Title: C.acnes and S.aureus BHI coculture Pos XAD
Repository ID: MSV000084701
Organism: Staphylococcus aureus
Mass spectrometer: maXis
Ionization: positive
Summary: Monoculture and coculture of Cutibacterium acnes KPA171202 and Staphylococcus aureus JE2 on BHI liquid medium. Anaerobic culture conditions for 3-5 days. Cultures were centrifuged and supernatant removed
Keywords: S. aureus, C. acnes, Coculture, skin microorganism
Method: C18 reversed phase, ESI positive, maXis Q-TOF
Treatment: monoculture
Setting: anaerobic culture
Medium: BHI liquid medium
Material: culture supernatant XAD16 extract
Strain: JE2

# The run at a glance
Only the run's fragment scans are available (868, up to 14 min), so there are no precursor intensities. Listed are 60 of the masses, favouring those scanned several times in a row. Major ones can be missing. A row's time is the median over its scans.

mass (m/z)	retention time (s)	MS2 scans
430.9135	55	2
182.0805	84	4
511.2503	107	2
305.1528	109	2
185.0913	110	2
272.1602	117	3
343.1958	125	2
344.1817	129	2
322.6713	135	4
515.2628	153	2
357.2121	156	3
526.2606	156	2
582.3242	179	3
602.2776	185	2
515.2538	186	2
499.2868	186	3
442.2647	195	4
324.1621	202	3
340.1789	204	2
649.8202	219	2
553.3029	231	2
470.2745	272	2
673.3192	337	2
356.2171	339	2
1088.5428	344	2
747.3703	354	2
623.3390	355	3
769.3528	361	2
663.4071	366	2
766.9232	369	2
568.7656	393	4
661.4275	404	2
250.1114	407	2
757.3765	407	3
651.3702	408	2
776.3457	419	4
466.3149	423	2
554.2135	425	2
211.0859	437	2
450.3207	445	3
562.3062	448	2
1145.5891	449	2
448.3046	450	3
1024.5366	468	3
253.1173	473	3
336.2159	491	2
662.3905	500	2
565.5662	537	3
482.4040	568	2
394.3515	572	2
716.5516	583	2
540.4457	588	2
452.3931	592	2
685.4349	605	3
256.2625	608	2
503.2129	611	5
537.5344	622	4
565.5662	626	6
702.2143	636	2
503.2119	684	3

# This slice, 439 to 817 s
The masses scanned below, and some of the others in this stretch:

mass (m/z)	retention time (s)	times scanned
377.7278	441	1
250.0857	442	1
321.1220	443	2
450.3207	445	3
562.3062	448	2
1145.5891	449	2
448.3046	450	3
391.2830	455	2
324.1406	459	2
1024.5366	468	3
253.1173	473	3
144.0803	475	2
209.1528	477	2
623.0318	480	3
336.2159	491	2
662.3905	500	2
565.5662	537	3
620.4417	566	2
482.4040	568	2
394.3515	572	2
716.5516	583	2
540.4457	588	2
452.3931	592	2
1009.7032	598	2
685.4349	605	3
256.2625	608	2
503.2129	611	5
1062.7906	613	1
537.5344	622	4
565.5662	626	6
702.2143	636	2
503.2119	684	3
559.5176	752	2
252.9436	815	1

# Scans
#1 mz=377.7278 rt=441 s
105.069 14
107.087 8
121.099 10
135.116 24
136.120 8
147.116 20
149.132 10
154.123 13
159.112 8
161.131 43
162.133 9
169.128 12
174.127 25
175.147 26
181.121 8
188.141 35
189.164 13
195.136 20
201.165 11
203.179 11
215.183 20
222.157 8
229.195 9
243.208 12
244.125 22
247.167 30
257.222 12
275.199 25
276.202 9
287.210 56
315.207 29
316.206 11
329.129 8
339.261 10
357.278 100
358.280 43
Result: Low-mass fragments fit 174.127 C12H16N+, 161.131 C12H17+, 149.132 C11H17+, 147.116 C11H15+, 135.116 C10H15+.

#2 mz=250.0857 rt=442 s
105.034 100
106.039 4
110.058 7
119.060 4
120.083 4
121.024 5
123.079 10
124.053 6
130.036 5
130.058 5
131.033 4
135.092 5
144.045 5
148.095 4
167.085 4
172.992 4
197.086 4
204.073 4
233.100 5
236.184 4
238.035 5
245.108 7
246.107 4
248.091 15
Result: Ion formula C16H12NO2+; adduct and structure open. A better scan would help confirm this.
Peak formulas, by exact mass: 105.034 = C7H5O+; 167.085 = C13H11+

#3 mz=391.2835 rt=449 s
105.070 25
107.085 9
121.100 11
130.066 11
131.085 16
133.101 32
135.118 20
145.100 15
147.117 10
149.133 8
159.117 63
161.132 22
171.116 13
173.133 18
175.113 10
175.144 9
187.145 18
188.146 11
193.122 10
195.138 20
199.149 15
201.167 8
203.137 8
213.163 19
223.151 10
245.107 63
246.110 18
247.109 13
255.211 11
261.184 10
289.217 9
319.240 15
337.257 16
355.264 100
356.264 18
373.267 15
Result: Ion formula C24H39O4+; adduct and structure open. A better scan would help confirm this.

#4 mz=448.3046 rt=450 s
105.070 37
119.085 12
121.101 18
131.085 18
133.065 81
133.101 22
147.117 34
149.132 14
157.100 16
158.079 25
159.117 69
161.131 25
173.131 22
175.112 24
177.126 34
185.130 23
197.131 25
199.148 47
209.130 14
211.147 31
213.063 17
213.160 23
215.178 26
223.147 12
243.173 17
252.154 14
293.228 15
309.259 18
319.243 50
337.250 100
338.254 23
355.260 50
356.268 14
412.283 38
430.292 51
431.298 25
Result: Ion C26H42NO5+, likely [M+H]+ of C26H41NO5; structure open. Class: Steroids and steroid derivatives.
Peak formulas, by exact mass: 105.070 = C8H9+; 119.085 = C9H11+; 121.101 = C9H13+; 131.085 = C10H11+; 133.065 = C9H9O+; 133.101 = C10H13+; 147.117 = C11H15+; 149.132 = C11H17+; 157.100 = C12H13+; 159.117 = C12H15+; 161.131 = C12H17+; 173.131 = C13H17+; 175.112 = C12H15O+; 199.148 = C15H19+; 211.147 = C16H19+; 213.063 = C9H11NO5+•; 215.178 = C16H23+; 223.147 = C17H19+; 243.173 = C17H23O+; 337.250 = C24H33O+; 355.260 = C24H35O2+; 412.283 = C26H38NO3+

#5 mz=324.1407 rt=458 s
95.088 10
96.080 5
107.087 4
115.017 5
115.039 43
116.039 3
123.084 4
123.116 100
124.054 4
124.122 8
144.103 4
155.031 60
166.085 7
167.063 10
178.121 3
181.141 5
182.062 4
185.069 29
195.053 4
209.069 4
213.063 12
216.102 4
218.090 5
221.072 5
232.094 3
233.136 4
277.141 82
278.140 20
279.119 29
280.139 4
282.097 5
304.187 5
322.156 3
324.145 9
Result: Ion C14H23NNaO6+, likely [M+Na]+ of C14H23NO6; structure open.
Peak formulas, by exact mass: 96.080 = C6H10N+; 115.039 = C5H7O3+; 123.116 = C9H15+; 155.031 = C5H8NaO4+; 166.085 = C9H12NO2+; 213.063 = C9H11NO5+•; 279.119 = C13H20NaO5+

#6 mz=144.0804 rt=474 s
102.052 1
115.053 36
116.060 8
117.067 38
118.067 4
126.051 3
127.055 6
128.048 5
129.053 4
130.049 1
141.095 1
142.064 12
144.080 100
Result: Ion formula C10H10N+; adduct and structure open. A better scan would help confirm this.

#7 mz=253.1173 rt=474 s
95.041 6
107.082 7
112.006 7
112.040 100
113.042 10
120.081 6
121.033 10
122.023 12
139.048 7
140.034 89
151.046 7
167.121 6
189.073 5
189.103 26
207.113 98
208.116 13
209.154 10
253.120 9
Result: Low-mass fragments fit 140.034 C6H6NO3+, 120.081 C8H10N+.

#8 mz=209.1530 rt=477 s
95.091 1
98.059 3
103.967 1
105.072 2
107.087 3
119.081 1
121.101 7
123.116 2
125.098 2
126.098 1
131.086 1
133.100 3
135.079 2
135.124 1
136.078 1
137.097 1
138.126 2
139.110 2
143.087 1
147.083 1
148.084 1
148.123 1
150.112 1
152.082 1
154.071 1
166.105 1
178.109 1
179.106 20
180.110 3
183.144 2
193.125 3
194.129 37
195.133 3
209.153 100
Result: Ion C13H21O2+, likely [M+H]+ of C13H20O2; structure open. A better scan would help confirm this.
Peak formulas, by exact mass: 121.101 = C9H13+; 123.116 = C9H15+; 133.100 = C10H13+; 179.106 = C11H15O2+; 194.129 = C12H18O2+•; 209.153 = precursor

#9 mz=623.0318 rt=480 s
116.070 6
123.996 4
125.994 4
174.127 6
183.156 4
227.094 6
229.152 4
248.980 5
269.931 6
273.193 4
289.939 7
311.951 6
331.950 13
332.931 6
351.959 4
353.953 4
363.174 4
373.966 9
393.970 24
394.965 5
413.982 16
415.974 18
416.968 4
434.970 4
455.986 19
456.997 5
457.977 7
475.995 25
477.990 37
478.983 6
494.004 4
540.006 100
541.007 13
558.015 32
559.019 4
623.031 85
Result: Low-mass fragments fit 174.127 C12H16N+, 116.070 C5H10NO2+.

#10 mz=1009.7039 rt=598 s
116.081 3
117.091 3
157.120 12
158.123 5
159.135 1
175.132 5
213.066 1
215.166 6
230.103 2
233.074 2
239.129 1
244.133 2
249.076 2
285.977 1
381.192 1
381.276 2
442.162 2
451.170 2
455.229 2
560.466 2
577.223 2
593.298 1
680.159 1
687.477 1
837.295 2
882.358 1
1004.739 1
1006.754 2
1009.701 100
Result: Low-mass fragments fit 117.091 C6H13O2+, 116.081 C4H10N3O+.

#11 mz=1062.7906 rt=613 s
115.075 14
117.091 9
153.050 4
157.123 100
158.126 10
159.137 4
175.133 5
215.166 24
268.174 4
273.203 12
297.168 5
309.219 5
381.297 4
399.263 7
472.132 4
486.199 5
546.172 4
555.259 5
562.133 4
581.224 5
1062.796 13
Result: Low-mass fragments fit 117.091 C6H13O2+, 115.075 C6H11O2+.

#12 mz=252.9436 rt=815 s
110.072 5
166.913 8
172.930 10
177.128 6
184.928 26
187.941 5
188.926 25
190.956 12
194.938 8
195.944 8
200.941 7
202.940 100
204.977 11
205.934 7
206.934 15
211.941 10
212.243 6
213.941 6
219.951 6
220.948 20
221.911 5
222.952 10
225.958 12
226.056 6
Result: Reads as inorganic or metal-containing ion.

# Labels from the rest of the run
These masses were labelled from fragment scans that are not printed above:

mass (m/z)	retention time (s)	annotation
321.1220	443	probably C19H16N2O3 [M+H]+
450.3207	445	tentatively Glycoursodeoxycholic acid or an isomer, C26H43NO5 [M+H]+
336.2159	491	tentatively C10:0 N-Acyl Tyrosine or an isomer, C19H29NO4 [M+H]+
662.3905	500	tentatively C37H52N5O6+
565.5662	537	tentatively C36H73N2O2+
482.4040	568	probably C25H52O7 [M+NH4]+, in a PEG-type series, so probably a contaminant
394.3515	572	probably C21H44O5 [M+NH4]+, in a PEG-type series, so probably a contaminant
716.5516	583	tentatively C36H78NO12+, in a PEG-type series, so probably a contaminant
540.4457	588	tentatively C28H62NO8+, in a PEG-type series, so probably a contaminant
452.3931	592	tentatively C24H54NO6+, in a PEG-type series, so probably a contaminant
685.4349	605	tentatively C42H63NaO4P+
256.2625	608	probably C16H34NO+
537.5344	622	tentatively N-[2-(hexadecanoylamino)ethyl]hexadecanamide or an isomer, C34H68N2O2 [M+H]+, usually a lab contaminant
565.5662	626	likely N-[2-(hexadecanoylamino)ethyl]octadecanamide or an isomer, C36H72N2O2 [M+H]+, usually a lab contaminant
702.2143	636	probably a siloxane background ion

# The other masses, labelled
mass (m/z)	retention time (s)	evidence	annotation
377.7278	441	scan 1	unassigned
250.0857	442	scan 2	probably C16H12NO2+
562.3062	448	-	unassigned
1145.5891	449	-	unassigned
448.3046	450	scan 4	probably C26H41NO5 [M+H]+
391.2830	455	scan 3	probably C24H39O4+
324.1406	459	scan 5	probably C14H23NO6 [M+Na]+
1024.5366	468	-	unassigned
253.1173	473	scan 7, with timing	probably [M+2Na-H]+ of the molecule that gives 209.1528 (C13H20O2)
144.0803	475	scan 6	probably C10H10N+
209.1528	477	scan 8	probably C13H20O2 [M+H]+
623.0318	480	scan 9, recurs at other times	unassigned (perhaps background, or a peak's tail)
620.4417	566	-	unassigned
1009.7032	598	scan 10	unassigned
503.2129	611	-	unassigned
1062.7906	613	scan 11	unassigned
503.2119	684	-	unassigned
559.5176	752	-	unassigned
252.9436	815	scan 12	probably an inorganic or metal-containing ion

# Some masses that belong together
- At 477 s, 2 masses probably come from one molecule, C13H20O2: 209.1528 [M+H]+ and 253.1173 [M+2Na-H]+.